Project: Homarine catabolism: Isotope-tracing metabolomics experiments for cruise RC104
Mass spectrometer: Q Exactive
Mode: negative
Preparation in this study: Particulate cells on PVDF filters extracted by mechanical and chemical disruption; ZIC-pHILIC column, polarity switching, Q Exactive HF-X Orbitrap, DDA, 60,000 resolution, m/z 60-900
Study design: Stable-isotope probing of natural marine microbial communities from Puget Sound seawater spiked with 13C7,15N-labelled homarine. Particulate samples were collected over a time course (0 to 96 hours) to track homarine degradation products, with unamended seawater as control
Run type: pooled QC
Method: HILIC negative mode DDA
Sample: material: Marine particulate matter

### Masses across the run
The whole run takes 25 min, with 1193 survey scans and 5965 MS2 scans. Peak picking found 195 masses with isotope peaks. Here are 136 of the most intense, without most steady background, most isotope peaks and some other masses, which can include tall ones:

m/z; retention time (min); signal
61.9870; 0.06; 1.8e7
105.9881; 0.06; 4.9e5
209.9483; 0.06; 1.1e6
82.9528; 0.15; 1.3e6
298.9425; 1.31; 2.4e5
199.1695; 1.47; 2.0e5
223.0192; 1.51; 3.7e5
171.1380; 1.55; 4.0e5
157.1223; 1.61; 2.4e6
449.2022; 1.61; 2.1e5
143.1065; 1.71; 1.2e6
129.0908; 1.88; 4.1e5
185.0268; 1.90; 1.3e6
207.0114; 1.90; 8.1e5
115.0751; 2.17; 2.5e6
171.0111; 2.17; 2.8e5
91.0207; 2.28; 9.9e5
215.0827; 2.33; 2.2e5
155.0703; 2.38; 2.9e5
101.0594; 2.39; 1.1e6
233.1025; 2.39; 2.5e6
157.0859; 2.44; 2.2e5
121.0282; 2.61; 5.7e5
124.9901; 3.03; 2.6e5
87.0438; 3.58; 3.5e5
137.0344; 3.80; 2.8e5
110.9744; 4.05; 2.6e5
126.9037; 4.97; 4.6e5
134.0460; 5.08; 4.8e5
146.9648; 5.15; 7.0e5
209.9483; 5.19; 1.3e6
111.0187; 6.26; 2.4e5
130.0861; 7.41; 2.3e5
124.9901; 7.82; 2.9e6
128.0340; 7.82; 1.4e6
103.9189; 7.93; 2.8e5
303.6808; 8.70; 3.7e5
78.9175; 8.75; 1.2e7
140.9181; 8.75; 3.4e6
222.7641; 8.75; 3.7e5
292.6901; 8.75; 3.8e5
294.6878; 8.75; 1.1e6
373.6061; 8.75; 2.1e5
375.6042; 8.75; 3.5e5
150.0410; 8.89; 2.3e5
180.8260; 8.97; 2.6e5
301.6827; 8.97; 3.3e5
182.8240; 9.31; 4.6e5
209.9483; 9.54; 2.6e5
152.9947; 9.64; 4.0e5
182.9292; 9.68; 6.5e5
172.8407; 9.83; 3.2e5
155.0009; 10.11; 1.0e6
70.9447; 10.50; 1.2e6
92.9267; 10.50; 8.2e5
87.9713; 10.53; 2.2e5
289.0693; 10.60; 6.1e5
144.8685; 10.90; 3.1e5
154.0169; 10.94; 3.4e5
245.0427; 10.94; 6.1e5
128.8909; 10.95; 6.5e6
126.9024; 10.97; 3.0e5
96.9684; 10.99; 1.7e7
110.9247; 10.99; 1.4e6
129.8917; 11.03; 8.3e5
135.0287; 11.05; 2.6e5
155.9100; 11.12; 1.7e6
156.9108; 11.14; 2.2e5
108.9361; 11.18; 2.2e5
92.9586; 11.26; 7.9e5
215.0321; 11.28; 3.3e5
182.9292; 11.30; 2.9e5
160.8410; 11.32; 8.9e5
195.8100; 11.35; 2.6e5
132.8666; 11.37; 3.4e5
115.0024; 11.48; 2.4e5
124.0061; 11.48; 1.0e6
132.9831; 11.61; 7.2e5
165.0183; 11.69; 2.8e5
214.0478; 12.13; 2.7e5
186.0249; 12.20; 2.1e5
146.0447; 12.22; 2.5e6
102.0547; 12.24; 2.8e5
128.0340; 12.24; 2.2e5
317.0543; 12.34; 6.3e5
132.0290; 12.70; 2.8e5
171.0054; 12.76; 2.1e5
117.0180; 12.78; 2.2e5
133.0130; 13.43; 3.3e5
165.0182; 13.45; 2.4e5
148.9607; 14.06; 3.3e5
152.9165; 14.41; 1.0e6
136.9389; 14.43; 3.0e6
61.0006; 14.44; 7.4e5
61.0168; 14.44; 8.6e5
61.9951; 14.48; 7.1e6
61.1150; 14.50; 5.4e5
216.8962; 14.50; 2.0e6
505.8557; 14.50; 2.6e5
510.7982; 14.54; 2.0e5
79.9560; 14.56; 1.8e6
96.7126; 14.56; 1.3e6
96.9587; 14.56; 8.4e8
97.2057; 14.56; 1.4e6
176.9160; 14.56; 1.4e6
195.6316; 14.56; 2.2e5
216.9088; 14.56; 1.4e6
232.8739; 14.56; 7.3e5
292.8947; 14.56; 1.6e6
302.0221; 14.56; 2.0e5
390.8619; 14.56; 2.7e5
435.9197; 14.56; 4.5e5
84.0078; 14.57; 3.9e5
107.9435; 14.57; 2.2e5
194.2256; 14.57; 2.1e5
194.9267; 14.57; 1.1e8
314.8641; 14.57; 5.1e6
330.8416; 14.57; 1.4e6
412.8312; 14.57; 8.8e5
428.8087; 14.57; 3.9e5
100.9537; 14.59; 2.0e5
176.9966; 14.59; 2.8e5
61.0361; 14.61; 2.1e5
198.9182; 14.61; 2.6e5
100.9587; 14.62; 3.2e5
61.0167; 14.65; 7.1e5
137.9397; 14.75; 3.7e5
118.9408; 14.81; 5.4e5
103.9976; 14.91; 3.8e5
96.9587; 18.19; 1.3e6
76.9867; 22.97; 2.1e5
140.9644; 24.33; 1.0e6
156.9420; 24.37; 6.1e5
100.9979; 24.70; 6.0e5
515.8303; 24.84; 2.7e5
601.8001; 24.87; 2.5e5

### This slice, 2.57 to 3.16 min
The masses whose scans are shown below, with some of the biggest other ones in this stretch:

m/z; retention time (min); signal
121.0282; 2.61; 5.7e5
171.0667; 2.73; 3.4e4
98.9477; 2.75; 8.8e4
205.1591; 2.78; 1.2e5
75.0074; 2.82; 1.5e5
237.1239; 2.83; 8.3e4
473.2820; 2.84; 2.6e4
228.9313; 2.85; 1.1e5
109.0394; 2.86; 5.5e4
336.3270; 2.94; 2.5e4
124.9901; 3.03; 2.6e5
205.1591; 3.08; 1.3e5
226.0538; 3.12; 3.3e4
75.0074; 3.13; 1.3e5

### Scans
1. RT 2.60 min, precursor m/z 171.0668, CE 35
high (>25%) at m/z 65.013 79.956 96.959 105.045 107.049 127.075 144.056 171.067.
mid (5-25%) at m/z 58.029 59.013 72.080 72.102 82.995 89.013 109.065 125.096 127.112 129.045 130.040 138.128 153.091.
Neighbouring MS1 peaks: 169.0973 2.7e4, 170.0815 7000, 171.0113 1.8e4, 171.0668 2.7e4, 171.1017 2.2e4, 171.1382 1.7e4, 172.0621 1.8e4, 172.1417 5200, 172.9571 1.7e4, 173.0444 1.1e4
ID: The ion is C9H7N4-. May be an in-source fragment. The spectrum may be mixed.

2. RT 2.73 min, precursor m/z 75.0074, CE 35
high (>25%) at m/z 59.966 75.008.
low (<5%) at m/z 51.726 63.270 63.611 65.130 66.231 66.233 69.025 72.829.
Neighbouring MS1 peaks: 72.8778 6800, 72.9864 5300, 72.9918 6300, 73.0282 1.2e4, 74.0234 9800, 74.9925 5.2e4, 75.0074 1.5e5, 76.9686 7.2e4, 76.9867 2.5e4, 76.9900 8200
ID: Likely inorganic or metal-containing ion.

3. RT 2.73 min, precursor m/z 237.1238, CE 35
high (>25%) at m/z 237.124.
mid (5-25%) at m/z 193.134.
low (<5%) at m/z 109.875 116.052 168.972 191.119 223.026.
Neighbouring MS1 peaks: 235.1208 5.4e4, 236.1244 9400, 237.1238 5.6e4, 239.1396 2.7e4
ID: The ion is C12H17N2O3-. This scan alone may not settle the call.

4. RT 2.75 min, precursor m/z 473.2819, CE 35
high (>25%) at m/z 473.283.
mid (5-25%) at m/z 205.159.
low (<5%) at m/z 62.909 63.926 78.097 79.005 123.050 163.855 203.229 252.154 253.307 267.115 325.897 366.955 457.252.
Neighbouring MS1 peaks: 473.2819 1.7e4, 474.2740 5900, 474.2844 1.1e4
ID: Best ion formula, uncertain: C28H42O4P-. This scan alone may not settle the call.
Structure candidates for C28H43O4P [M-H]-, most likely first: bis(3,5-ditert-butyl-4-hydroxyphenyl)phosphinic acid, CC(C)(C)c1cc(P(=O)(O)c2cc(C(C)(C)C)c(O)c(C(C)(C)C)c2)cc(C(C)(C)C)c1O 23% | bis(2,4-ditert-butylphenyl) hydrogen phosphate, CC(C)(C)c1ccc(OP(=O)(O)Oc2ccc(C(C)(C)C)cc2C(C)(C)C)c(C(C)(C)C)c1 10% | CC(C)(C)CC(C)(C)c1ccc(OP(=O)(O)Oc2ccc(C(C)(C)CC(C)(C)C)cc2)cc1 4% | other 63%
Peak formulas, by exact mass: 473.283 C28H42O4P- (precursor) | 457.252 C27H38O4P- loss of CH4 | 267.115 C14H20O3P- | 205.159 C14H21O-

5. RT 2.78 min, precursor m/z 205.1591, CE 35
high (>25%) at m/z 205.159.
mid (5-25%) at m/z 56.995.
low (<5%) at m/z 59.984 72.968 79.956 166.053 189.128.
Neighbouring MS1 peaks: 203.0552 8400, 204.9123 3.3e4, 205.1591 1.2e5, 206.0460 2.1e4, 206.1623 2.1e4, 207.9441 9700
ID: Best ion formula, uncertain: C14H21O-. May be an in-source fragment.

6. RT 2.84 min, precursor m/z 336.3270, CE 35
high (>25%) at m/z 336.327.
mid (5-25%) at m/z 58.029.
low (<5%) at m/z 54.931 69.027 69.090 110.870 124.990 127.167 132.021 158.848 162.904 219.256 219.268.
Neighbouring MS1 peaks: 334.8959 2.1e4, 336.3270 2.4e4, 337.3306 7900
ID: Best ion formula, uncertain: C22H42NO-. This scan alone may not settle the call.

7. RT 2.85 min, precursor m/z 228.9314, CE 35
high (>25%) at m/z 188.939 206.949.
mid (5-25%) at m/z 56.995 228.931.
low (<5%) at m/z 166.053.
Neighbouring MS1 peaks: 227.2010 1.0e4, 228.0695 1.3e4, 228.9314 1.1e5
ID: Likely inorganic or metal-containing ion.

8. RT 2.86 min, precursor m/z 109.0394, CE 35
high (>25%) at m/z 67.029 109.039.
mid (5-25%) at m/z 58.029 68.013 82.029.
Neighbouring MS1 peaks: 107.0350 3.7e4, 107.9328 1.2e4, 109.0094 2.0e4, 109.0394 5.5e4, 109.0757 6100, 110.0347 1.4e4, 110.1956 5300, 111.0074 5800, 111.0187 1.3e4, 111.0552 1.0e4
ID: Mass differences fit HCN to 82.029, C2H2O to 67.029. No formula scored well. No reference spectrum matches.

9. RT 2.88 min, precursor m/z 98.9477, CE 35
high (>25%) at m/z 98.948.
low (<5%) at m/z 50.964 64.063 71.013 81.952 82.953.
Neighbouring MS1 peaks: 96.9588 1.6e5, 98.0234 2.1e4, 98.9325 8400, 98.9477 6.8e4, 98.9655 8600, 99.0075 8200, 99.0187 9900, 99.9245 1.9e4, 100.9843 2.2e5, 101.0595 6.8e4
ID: Likely inorganic or metal-containing ion.

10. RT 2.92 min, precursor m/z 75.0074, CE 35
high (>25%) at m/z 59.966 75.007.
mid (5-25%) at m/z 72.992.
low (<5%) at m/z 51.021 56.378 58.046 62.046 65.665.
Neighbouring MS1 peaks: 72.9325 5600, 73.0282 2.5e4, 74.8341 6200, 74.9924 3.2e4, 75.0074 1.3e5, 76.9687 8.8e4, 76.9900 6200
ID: Likely inorganic or metal-containing ion. This scan alone may not settle the call.

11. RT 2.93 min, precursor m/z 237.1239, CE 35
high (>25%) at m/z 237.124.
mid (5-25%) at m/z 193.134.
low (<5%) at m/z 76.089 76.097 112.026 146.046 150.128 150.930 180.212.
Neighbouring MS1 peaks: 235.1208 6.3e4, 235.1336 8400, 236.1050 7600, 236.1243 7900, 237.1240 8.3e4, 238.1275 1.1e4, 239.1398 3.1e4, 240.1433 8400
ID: The ion is C12H17N2O3-. This scan alone may not settle the call.

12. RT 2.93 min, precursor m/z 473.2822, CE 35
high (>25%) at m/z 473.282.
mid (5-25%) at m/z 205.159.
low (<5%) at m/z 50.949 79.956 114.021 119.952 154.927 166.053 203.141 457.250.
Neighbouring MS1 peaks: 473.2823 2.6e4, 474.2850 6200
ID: Best ion formula, uncertain: C28H42O4P-. This scan alone may not settle the call.

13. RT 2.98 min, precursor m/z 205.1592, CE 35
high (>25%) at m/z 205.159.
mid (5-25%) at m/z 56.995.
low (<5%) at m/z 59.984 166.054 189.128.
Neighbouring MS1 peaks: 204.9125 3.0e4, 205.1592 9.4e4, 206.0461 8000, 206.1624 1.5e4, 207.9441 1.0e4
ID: Best ion formula, uncertain: C14H21O-. May be an in-source fragment.

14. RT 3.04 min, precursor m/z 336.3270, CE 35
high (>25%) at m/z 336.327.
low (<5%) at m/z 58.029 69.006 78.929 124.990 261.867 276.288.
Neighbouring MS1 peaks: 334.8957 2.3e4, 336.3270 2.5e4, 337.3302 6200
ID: Best ion formula, uncertain: C22H42NO-. This scan alone may not settle the call.

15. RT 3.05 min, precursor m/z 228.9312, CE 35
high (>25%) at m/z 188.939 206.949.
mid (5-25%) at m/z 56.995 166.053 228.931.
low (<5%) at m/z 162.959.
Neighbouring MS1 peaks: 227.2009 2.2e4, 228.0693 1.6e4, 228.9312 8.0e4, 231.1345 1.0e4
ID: Likely inorganic or metal-containing ion.

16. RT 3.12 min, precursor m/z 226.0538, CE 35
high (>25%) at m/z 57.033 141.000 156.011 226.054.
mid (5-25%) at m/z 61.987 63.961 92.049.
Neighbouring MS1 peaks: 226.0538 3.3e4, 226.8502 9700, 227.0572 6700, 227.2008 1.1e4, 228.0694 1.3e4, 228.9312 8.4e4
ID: Best ion formula, uncertain: C10H12NO3S-. The call may need more than this one scan.

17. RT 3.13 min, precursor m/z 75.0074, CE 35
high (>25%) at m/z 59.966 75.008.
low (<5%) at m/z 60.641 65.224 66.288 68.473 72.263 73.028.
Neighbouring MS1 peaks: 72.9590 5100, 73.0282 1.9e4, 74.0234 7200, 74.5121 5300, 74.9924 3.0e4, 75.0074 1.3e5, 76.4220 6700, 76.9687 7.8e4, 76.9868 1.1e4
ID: Likely inorganic or metal-containing ion. This scan alone may not settle the call.

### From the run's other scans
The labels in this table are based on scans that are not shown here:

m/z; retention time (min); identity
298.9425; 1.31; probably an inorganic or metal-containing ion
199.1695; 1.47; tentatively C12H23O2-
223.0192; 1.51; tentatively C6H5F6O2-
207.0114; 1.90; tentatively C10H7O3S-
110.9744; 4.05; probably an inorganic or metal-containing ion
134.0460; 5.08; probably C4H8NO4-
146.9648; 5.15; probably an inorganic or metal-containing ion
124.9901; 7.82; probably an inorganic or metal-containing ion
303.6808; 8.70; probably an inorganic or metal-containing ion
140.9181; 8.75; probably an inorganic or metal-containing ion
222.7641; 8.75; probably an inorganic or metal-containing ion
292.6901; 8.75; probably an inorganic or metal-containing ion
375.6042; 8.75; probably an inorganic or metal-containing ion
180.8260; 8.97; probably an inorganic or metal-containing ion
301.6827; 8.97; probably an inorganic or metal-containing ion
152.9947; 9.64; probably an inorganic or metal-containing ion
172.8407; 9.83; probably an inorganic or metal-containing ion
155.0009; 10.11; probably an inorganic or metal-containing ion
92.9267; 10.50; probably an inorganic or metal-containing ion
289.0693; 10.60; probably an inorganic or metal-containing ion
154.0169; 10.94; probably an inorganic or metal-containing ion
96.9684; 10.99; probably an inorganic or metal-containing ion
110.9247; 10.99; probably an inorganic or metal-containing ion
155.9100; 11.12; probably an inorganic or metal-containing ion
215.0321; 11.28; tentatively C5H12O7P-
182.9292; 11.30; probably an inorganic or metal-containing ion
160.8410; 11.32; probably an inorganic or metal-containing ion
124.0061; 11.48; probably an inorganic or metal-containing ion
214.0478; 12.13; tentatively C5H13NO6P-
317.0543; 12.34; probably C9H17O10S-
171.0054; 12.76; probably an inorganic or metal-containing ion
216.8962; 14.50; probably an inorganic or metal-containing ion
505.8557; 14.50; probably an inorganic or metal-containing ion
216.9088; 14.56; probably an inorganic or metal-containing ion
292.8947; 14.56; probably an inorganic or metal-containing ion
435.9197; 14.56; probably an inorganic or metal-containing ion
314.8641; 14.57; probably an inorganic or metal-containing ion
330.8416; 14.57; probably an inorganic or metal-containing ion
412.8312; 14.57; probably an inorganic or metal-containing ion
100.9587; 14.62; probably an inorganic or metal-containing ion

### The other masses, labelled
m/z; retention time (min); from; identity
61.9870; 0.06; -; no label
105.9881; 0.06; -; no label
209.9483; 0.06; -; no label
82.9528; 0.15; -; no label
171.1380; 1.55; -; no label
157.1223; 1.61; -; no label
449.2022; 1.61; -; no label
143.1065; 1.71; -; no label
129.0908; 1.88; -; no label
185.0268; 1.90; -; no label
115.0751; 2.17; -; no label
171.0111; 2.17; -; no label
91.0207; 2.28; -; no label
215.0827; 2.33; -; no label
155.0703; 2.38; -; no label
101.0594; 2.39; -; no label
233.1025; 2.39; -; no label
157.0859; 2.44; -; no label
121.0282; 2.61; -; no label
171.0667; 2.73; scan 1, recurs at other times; probably C9H7N4- (the spectrum may be mixed) (perhaps background, or a peak's tail)
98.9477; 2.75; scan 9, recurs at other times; probably an inorganic or metal-containing ion (perhaps background, or a peak's tail)
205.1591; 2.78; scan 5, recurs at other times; tentatively C14H21O- (perhaps background, or a peak's tail)
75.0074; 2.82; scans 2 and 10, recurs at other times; probably an inorganic or metal-containing ion (perhaps background, or a peak's tail)
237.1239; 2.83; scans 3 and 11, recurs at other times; probably C12H17N2O3- (perhaps background, or a peak's tail)
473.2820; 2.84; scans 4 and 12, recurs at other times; tentatively C28H42O4P- (perhaps background, or a peak's tail)
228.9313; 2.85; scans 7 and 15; probably an inorganic or metal-containing ion
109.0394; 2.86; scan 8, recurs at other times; no label (perhaps background, or a peak's tail)
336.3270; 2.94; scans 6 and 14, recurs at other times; tentatively C22H42NO- (perhaps background, or a peak's tail)
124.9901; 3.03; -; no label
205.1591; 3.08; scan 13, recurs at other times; tentatively C14H21O- (perhaps background, or a peak's tail)
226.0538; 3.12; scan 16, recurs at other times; tentatively C10H12NO3S- (perhaps background, or a peak's tail)
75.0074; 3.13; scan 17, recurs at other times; probably an inorganic or metal-containing ion (perhaps background, or a peak's tail)
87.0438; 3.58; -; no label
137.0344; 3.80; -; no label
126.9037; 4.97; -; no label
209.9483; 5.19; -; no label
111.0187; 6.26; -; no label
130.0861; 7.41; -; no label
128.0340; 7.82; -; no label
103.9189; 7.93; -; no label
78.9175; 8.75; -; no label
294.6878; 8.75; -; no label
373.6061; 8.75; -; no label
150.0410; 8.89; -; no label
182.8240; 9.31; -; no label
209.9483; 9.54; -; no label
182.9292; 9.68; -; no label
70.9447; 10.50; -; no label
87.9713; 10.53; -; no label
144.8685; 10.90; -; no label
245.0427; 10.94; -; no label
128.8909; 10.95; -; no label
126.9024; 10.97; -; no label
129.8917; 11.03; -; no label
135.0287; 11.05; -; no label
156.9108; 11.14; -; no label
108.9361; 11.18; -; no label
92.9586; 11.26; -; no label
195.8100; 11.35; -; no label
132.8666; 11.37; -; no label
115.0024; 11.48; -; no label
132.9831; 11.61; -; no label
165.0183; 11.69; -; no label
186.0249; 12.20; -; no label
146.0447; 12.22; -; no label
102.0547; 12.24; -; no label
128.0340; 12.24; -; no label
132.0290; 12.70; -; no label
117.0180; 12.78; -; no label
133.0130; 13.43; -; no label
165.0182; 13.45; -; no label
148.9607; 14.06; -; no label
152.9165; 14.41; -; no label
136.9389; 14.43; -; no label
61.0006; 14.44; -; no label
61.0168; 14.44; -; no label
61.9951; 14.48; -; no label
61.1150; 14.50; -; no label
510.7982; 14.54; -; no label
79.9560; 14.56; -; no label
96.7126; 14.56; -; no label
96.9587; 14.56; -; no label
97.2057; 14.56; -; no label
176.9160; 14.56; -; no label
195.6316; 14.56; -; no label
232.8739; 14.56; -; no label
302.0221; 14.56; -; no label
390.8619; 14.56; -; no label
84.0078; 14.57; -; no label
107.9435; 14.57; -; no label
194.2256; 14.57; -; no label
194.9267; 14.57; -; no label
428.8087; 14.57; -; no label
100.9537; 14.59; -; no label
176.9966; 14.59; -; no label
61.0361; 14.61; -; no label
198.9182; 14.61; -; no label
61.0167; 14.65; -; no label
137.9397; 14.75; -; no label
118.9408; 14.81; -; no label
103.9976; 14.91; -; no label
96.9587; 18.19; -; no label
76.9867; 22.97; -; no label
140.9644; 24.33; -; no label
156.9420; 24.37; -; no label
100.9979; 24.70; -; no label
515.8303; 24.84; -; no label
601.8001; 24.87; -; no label